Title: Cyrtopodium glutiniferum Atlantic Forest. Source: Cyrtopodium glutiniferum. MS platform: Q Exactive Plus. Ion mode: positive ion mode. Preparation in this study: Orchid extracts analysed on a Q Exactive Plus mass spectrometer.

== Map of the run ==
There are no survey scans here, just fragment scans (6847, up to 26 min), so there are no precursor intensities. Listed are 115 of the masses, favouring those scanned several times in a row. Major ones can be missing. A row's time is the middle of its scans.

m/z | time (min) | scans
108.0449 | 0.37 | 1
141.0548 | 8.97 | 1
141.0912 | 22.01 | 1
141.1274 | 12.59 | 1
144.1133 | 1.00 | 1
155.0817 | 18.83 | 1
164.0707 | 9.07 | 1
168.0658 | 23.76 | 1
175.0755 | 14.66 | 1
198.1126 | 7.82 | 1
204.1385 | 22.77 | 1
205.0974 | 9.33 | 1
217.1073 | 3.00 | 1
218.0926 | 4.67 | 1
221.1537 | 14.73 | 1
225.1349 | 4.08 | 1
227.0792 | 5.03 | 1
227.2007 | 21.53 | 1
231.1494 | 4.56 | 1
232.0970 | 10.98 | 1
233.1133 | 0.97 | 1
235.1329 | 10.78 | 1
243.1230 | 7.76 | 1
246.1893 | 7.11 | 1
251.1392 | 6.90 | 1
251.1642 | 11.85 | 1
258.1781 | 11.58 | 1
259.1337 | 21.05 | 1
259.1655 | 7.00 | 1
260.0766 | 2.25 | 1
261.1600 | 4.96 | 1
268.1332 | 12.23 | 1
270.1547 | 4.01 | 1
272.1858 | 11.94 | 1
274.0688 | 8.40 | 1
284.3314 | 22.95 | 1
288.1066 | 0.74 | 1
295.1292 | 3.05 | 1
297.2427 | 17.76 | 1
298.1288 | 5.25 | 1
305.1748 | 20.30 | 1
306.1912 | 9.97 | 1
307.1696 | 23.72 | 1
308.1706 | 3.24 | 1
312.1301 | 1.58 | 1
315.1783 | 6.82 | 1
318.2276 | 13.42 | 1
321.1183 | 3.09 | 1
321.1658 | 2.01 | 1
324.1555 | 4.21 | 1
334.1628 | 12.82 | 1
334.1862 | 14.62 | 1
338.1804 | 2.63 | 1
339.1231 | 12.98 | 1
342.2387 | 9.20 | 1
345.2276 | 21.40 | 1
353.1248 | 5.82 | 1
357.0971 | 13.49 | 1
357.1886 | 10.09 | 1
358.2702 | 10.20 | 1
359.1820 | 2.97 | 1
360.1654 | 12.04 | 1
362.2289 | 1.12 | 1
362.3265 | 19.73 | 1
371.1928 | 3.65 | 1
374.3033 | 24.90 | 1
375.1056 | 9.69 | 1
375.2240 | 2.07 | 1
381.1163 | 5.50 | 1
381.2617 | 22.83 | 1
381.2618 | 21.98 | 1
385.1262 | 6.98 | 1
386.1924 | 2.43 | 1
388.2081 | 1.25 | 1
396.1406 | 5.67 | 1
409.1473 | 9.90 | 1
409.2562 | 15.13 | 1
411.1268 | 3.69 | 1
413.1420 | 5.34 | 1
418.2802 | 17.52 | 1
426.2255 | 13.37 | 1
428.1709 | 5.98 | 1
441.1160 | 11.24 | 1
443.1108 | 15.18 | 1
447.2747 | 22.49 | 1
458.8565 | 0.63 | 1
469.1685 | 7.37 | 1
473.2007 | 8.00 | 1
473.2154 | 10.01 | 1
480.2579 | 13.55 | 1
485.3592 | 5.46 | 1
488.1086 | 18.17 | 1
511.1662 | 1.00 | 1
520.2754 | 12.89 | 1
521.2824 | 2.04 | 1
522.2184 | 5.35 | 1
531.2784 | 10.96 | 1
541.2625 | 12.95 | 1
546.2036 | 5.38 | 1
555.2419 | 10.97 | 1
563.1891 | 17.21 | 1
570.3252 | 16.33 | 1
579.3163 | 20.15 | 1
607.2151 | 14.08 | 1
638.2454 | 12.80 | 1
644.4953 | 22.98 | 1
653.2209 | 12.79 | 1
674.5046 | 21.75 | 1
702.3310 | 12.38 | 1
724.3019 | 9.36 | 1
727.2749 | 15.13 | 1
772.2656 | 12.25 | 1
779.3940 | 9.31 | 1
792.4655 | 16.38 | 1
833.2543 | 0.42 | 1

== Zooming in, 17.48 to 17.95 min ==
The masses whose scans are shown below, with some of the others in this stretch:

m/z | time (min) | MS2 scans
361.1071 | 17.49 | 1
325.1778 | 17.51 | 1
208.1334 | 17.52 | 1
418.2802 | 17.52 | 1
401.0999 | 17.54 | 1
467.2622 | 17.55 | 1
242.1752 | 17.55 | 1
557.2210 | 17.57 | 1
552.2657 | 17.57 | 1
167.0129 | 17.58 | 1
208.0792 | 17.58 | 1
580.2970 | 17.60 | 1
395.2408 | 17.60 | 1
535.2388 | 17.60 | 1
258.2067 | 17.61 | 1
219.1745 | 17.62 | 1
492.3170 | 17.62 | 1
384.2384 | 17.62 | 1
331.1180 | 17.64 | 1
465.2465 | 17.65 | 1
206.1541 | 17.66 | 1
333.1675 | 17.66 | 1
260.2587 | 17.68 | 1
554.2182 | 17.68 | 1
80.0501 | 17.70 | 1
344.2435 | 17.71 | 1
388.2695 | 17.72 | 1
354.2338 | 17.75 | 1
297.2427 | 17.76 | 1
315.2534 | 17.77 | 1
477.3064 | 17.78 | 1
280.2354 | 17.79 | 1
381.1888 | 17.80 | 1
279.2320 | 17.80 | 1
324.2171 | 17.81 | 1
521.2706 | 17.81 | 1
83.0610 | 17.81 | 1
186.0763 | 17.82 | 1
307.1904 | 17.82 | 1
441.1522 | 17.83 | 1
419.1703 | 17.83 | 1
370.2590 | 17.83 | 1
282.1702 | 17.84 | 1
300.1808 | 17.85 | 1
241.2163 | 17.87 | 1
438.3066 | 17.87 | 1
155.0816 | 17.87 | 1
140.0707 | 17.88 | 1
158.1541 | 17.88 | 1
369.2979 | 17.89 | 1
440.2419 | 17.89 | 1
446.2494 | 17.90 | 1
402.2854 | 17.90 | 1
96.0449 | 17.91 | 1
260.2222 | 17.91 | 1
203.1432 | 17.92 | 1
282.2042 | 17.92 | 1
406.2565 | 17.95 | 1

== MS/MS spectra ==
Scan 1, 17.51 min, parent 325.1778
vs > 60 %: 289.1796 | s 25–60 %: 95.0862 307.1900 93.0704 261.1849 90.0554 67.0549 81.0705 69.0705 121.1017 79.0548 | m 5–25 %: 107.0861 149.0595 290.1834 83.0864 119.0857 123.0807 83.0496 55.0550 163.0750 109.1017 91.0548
Small ions: 123.0807 C8H11O+, 121.1017 C9H13+, 119.0857 C9H11+, 109.1017 C8H13+, 107.0861 C8H11+, 95.0862 C7H11+, 93.0704 C7H9+, 91.0548 C7H7+, 90.0554 C3H8NO2+, 83.0496 C5H7O+, 81.0705 C6H9+, 79.0548 C6H7+, 69.0705 C5H9+, 67.0549 C5H7+.

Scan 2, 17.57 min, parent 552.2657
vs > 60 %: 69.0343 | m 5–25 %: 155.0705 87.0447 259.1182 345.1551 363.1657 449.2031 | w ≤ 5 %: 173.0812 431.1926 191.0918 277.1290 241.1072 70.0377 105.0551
[M+NH4]+ of C24H38O13, probably CC(O)CC(=O)OC(C)CC(=O)OC(C)CC(=O)OC(C)CC(=O)OC(C)CC(=O)OC(C)CC(=O)O. Likely class: Carboxylic acids and derivatives.
Peaks:
  449.2031 C20H33O11+
  363.1657 C16H27O9+
  345.1551 C16H25O8+
  259.1182 C12H19O6+
  173.0812 C8H13O4+
  155.0705 C8H11O3+
  87.0447 C4H7O2+
  69.0343 C4H5O+
Structure candidates for C24H38O13 [M+NH4]+, most likely first:
  78% CC(O)CC(=O)OC(C)CC(=O)OC(C)CC(=O)OC(C)CC(=O)OC(C)CC(=O)OC(C)CC(=O)O
  22% something else

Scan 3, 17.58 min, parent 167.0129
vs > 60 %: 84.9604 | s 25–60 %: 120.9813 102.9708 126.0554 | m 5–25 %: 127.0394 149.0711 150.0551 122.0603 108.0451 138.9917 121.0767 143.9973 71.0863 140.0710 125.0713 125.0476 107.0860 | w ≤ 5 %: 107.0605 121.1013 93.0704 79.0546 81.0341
Reads as calcium adduct ion (CaC5H7N2O2+).

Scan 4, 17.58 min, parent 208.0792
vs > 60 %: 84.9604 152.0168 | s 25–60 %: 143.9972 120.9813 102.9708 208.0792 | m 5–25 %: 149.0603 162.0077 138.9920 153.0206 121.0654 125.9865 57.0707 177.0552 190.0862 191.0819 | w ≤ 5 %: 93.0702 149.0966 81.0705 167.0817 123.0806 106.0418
Mass differences fit C4H8 to 152.0168. Small ions: 121.0654 C8H9O+.

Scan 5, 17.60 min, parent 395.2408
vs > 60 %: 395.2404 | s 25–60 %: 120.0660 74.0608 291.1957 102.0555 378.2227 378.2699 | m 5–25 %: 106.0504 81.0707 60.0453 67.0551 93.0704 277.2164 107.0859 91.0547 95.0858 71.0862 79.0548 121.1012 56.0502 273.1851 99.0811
Ion formula probably C20H36NaO6+. This spectrum alone may not be enough to confirm it. Some main peaks are unassigned, so the spectrum may be mixed.

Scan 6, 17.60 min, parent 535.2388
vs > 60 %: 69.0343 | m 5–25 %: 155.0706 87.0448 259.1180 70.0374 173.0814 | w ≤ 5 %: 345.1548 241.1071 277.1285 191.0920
Appears at about the same time as scan 2, and the two masses fit one molecule, C24H38O13, as [M+NH4]+ there and [M+H]+ here. [M+H]+ of C24H38O13, probably CC(O)CC(=O)OC(C)CC(=O)OC(C)CC(=O)OC(C)CC(=O)OC(C)CC(=O)OC(C)CC(=O)O.
Peaks:
  259.1180 C12H19O6+
  241.1071 C12H17O5+
  173.0814 C8H13O4+
  155.0706 C8H11O3+
  87.0448 C4H7O2+
  69.0343 C4H5O+
Structure candidates for C24H38O13 [M+H]+, most likely first:
  72% CC(O)CC(=O)OC(C)CC(=O)OC(C)CC(=O)OC(C)CC(=O)OC(C)CC(=O)OC(C)CC(=O)O
  28% something else

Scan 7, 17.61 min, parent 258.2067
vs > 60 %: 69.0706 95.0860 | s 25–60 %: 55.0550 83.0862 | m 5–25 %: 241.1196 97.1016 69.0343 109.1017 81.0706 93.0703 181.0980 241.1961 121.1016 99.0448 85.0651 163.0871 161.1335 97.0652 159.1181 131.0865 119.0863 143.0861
Ion C14H28NO3+, likely [M+NH4]+ of C14H24O3; structure open.
Peaks:
  161.1335 C12H17+
  159.1181 C12H15+
  131.0865 C10H11+
  121.1016 C9H13+
  119.0863 C9H11+
  109.1017 C8H13+
  99.0448 C5H7O2+
  97.1016 C7H13+
  97.0652 C6H9O+
  95.0860 C7H11+
  93.0703 C7H9+
  85.0651 C5H9O+
  83.0862 C6H11+
  81.0706 C6H9+
  69.0706 C5H9+
  69.0343 C4H5O+
  55.0550 C4H7+

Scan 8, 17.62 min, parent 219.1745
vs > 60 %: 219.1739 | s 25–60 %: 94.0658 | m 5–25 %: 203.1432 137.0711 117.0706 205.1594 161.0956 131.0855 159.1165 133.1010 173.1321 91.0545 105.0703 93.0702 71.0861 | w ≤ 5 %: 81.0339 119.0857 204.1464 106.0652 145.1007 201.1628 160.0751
Ion formula C15H23O+; adduct and structure open.
Peaks:
  219.1739 C15H23O+ (precursor)
  205.1594 C14H21O+ (CH2 lost)
  203.1432 C14H19O+ (CH4 lost)
  133.1010 C10H13+ (C5H10O lost)
  131.0855 C10H11+ (C5H12O lost)
  119.0857 C9H11+
  117.0706 C9H9+
  105.0703 C8H9+
  93.0702 C7H9+
  91.0545 C7H7+
  81.0339 C5H5O+
  71.0861 C5H11+

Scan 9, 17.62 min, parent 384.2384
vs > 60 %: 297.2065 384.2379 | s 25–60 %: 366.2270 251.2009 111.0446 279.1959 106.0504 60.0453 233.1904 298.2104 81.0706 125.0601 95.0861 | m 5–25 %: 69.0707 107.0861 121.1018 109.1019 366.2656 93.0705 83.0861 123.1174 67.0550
Ion C20H34NO6+, likely [M+H]+ of C20H33NO6; structure open.
Peaks:
  384.2379 C20H34NO6+ (precursor)
  297.2065 C17H29O4+ (C3H5NO2 lost)
  279.1959 C17H27O3+
  251.2009 C16H27O2+
  233.1904 C16H25O+
  125.0601 C7H9O2+
  123.1174 C9H15+
  121.1018 C9H13+
  111.0446 C6H7O2+
  109.1019 C8H13+
  107.0861 C8H11+
  106.0504 C3H8NO3+
  95.0861 C7H11+
  93.0705 C7H9+
  83.0861 C6H11+
  81.0706 C6H9+
  69.0707 C5H9+
  67.0550 C5H7+
  60.0453 C2H6NO+

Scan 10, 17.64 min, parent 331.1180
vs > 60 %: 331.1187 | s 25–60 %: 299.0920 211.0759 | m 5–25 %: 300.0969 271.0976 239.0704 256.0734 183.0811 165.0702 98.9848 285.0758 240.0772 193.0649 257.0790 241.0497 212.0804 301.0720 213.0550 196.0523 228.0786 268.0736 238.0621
Ion C18H19O6+, likely [M+H]+ of C18H18O6; structure open.
Peaks:
  331.1187 C18H19O6+ (precursor)
  301.0720 C16H13O6+ (C2H6 lost)
  299.0920 C17H15O5+ (CH4O lost)
  271.0976 C16H15O4+ (C2H4O2 lost)
  268.0736 C16H12O4+•
  256.0734 C15H12O4+•
  241.0497 C14H9O4+ (C4H10O2 lost)
  239.0704 C15H11O3+ (C3H8O3 lost)
  228.0786 C14H12O3+•
  213.0550 C13H9O3+
  211.0759 C14H11O2+
  196.0523 C13H8O2+•
  193.0649 C14H9O+
  183.0811 C13H11O+
  165.0702 C13H9+

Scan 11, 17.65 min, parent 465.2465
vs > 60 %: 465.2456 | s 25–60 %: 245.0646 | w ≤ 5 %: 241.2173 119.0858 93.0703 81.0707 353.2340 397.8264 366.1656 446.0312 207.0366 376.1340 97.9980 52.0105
Ion C23H38NaO8+, likely [M+Na]+ of C23H38O8; structure open.
Peaks:
  465.2456 C23H38NaO8+ (precursor)
  353.2340 C20H33O5+
  245.0646 C8H14NaO7+
  241.2173 C15H29O2+
  119.0858 C9H11+
  93.0703 C7H9+
  81.0707 C6H9+

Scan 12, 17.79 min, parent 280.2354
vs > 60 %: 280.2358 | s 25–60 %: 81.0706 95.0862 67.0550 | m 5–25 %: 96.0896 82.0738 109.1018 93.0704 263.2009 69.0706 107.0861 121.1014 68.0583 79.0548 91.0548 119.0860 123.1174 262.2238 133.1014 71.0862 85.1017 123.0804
Ion formula C18H31O2+; adduct and structure open. Likely class: Fatty Acyls. What was isolated is the M+1 isotope of that ion.

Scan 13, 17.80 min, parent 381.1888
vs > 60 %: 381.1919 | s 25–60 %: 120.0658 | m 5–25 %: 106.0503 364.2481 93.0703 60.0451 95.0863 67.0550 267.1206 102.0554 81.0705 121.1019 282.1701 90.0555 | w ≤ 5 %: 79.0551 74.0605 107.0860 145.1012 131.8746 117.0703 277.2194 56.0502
Small ions: 121.1019 C9H13+, 120.0658 C4H10NO3+, 117.0703 C9H9+, 107.0860 C8H11+, 106.0503 C3H8NO3+, 102.0554 C4H8NO2+, 95.0863 C7H11+, 93.0703 C7H9+, 90.0555 C3H8NO2+, 81.0705 C6H9+, 74.0605 C3H8NO+, 56.0502 C3H6N+.

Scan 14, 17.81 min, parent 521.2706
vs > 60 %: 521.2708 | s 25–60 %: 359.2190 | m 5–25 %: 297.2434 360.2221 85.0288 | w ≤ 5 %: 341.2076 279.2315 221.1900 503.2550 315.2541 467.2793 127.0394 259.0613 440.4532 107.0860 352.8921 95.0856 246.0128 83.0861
Mass differences fit C6H10O5 to 359.2190. Small ions: 127.0394 C6H7O3+, 107.0860 C8H11+, 95.0856 C7H11+, 85.0288 C4H5O2+.

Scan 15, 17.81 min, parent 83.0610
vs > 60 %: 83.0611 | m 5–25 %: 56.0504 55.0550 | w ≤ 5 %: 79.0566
Ion formula probably C4H7N2+.
Peaks:
  83.0611 C4H7N2+ (precursor)
  56.0504 C3H6N+ (HCN lost)
Structure candidates for C4H6N2 [M+H]+, most likely first:
  9% Fomepizole, Cc1cn[nH]c1
  7% 4-methylimidazole, Cc1cnc[nH]1
  5% 1-Methylimidazole, Cn1ccnc1
  4% 2-Methylimidazole, Cc1ncc[nH]1
  75% something else

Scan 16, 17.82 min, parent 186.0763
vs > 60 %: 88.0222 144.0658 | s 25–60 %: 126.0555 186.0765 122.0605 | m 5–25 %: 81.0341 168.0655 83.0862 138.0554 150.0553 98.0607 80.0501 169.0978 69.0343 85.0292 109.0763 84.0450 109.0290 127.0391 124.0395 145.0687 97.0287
Ion formula C8H12NO4+; adduct and structure open.
Peaks:
  186.0765 C8H12NO4+ (precursor)
  168.0655 C8H10NO3+ (H2O lost)
  150.0553 C8H8NO2+ (2 H2O lost)
  144.0658 C6H10NO3+ (C2H2O lost)
  138.0554 C7H8NO2+ (CH4O2 lost)
  127.0391 C6H7O3+ (C2H5NO lost)
  126.0555 C6H8NO2+ (C2H4O2 lost)
  124.0395 C6H6NO2+ (C2H6O2 lost)
  122.0605 C7H8NO+ (CH2O2 + H2O lost)
  109.0290 C6H5O2+ (C2H7NO2 lost)
  98.0607 C5H8NO+ (C3H4O3 lost)
  97.0287 C5H5O2+ (C3H7NO2 lost)
  85.0292 C4H5O2+
  84.0450 C4H6NO+
  83.0862 C6H11+
  81.0341 C5H5O+
  80.0501 C5H6N+
  69.0343 C4H5O+
Structure candidates, most likely first:
  21% N-Acetyl-D-Mannosamine, CC(=O)NC(C=O)C(O)C(O)C(O)CO as [M+H-2H2O]+
  6% 2-Acetamidoglucal, CC(=O)NC1=COC(CO)C(O)C1O as [M+H-H2O]+
  4% CC(=O)NC1C2OCC(O2)C(O)C1O as [M+H-H2O]+
  69% something else

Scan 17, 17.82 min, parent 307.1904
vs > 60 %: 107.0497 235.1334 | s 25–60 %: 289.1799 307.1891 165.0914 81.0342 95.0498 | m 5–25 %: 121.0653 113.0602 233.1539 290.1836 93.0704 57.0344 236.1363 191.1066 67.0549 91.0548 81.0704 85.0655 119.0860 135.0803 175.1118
Mass differences fit H2O to 289.1799. Small ions: 121.0653 C8H9O+, 119.0860 C9H11+, 113.0602 C6H9O2+, 107.0497 C7H7O+, 95.0498 C6H7O+, 93.0704 C7H9+, 91.0548 C7H7+, 85.0655 C5H9O+, 81.0704 C6H9+, 81.0342 C5H5O+, 67.0549 C5H7+.

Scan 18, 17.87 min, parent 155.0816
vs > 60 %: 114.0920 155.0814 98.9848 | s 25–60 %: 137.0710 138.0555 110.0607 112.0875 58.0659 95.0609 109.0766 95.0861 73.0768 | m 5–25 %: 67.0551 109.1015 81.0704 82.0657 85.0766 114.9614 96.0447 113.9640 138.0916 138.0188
Ion formula C7H11N2O2+; adduct and structure open.
Peaks:
  155.0814 C7H11N2O2+ (precursor)
  138.0555 C7H8NO2+ (NH3 lost)
  137.0710 C7H9N2O+ (H2O lost)
  110.0607 C6H8NO+ (CH3NO lost)
  109.0766 C6H9N2+ (CH2O2 lost)
  96.0447 C5H6NO+ (C2H5NO lost)
  95.0609 C5H7N2+ (C2H4O2 lost)
  85.0766 C4H9N2+ (C3H2O2 lost)
  82.0657 C5H8N+ (C2H3NO2 lost)
  81.0704 C6H9+ (CH2N2O2 lost)
  73.0768 C3H9N2+ (C4H2O2 lost)
  67.0551 C5H7+ (C2H4N2O2 lost)
  58.0659 C3H8N+ (C4H3NO2 lost)

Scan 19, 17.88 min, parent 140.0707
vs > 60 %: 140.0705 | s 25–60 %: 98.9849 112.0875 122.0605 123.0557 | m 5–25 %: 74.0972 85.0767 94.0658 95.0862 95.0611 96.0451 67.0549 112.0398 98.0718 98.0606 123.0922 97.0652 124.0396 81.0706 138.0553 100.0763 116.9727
Ion formula C7H10NO2+; adduct and structure open.

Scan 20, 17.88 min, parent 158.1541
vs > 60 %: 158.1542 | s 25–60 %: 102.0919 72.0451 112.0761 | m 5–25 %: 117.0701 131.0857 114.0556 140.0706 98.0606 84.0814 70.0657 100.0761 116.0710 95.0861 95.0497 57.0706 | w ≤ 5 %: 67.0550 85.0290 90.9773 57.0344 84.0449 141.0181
Ion formula C9H20NO+; adduct and structure open.

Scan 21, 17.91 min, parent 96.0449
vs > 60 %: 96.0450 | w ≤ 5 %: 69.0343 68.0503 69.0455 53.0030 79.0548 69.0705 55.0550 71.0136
Ion formula probably C5H6NO+.
Peaks:
  96.0450 C5H6NO+ (precursor)
  69.0343 C4H5O+ (HCN lost)
  68.0503 C4H6N+ (CO lost)
  53.0030 C3HO+ (C2H5N lost)

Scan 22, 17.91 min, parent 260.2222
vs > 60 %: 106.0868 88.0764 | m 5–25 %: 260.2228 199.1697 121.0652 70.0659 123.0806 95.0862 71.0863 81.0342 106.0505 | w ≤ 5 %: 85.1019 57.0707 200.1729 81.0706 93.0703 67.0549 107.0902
[M+H]+ of C14H29NO3, probably N,N-bis(2-hydroxyethyl)decanamide, CCCCCCCCCC(=O)N(CCO)CCO.
Peaks:
  260.2228 C14H30NO3+ (precursor)
  199.1697 C12H23O2+ (C2H7NO lost)
  123.0806 C8H11O+
  121.0652 C8H9O+
  106.0868 C4H12NO2+ from *N(CCO)CCO
  106.0505 C3H8NO3+
  95.0862 C7H11+
  88.0764 C4H10NO+
  85.1019 C6H13+ from *CCCCCC
  81.0342 C5H5O+
  71.0863 C5H11+ from *CCCCC
  70.0659 C4H8N+
  57.0707 C4H9+ from *CCCC
Structure candidates for C14H29NO3 [M+H]+, most likely first:
  75% N,N-bis(2-hydroxyethyl)decanamide, CCCCCCCCCC(=O)N(CCO)CCO
  25% something else

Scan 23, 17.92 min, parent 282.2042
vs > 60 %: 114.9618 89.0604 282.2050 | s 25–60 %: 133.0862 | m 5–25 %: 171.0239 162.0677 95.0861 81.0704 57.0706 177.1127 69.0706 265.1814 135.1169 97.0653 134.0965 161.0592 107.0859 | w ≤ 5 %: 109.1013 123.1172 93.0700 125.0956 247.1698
Appears at about the same time as scan 22, and together they fit one molecule, C14H29NO3, as [M+H]+ there and [M+Na]+ here. The ion is then C14H29NNaO3+.
Peaks:
  282.2050 C14H29NNaO3+ (precursor)
  135.1169 C10H15+
  134.0965 C9H12N+
  123.1172 C9H15+
  109.1013 C8H13+
  107.0859 C8H11+
  97.0653 C6H9O+
  95.0861 C7H11+
  93.0700 C7H9+
  81.0704 C6H9+
  69.0706 C5H9+
  57.0706 C4H9+

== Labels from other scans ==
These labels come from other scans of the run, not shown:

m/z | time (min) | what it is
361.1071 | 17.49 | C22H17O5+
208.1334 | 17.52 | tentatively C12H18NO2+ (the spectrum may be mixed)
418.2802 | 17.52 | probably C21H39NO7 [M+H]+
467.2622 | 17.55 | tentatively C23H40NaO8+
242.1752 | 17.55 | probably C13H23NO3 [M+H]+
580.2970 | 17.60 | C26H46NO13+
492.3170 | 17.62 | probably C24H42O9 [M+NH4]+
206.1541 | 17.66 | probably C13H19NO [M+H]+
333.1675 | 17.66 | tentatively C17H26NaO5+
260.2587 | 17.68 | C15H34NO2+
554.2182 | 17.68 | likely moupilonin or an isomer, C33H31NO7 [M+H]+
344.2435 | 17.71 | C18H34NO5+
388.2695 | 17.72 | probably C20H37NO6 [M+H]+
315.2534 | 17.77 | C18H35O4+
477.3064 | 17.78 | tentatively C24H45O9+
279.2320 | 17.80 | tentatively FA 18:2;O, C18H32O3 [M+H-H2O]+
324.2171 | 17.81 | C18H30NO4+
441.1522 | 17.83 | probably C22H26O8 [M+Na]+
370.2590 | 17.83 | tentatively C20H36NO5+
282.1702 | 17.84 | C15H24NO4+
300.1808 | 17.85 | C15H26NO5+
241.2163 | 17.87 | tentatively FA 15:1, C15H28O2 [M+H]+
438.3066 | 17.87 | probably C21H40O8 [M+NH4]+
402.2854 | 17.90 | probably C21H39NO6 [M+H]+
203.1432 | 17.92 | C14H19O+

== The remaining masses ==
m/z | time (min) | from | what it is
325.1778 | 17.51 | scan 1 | unknown
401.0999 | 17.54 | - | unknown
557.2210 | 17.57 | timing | probably [M+Na]+ of the molecule that gives 535.2388 (C24H38O13), usually a lab contaminant
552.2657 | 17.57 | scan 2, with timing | probably [M+NH4]+ of the molecule that gives 535.2388 (C24H38O13), usually a lab contaminant
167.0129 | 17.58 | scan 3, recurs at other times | probably a calcium adduct ion (perhaps background, or a peak's tail)
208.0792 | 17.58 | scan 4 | unknown
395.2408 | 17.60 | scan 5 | tentatively C20H36NaO6+ (the spectrum may be mixed)
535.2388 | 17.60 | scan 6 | likely CC(O)CC(=O)OC(C)CC(=O)OC(C)CC(=O)OC(C)CC(=O)OC(C)CC(=O)OC(C)CC(=O)O, C24H38O13 [M+H]+, usually a lab contaminant
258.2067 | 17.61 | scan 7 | probably C14H24O3 [M+NH4]+
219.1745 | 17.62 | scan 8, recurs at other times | C15H23O+ (perhaps background, or a peak's tail)
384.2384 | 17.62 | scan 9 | probably C20H33NO6 [M+H]+
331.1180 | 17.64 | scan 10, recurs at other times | probably C18H18O6 [M+H]+ (perhaps background, or a peak's tail)
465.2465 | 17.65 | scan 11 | probably C23H38O8 [M+Na]+
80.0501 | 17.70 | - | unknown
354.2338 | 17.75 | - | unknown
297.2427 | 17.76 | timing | probably [M+H]+ of the molecule that gives 279.2320 (tentatively FA 18:2;O)
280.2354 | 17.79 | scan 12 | perhaps an isotope peak of C18H31O2+
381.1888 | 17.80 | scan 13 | unknown
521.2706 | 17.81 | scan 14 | unknown
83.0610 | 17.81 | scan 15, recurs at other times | tentatively C4H7N2+ (perhaps background, or a peak's tail)
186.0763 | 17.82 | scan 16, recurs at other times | C8H12NO4+ (perhaps background, or a peak's tail)
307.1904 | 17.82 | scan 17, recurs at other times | unknown (perhaps background, or a peak's tail)
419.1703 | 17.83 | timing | probably [M+H]+ of the molecule that gives 441.1522 (C22H26O8)
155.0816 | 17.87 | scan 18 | C7H11N2O2+
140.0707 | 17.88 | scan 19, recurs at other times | probably C7H10NO2+ (perhaps background, or a peak's tail)
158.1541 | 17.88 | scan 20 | probably C9H20NO+
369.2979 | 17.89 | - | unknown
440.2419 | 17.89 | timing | probably [M+K]+ of the molecule that gives 402.2854 (C21H39NO6)
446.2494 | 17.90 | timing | probably [M+2Na-H]+ of the molecule that gives 402.2854 (C21H39NO6)
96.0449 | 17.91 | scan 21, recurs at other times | tentatively C5H6NO+ (perhaps background, or a peak's tail)
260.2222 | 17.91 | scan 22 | likely N,N-bis(2-hydroxyethyl)decanamide, C14H29NO3 [M+H]+, usually a lab contaminant
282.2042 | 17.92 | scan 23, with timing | probably [M+Na]+ of the molecule that gives 260.2222 (likely N,N-bis(2-hydroxyethyl)decanamide), usually a lab contaminant
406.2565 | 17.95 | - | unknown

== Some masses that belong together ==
- At 17.60 min, 3 masses probably come from one molecule, likely CC(O)CC(=O)OC(C)CC(=O)OC(C)CC(=O)OC(C)CC(=O)OC(C)CC(=O)OC(C)CC(=O)O (C24H38O13), usually a lab contaminant: 535.2388 [M+H]+, 557.2210 [M+Na]+ and 552.2657 [M+NH4]+.
- At 17.80 min, 2 masses probably come from one molecule, tentatively FA 18:2;O (C18H32O3): 279.2320 [M+H-H2O]+ and 297.2427 [M+H]+.
- At 17.83 min, 2 masses probably come from one molecule, C22H26O8: 441.1522 [M+Na]+ and 419.1703 [M+H]+.
- At 17.90 min, 3 masses probably come from one molecule, C21H39NO6: 402.2854 [M+H]+, 440.2419 [M+K]+ and 446.2494 [M+2Na-H]+.
- At 17.91 min, 2 masses probably come from one molecule, likely N,N-bis(2-hydroxyethyl)decanamide (C14H29NO3), usually a lab contaminant: 260.2222 [M+H]+ and 282.2042 [M+Na]+.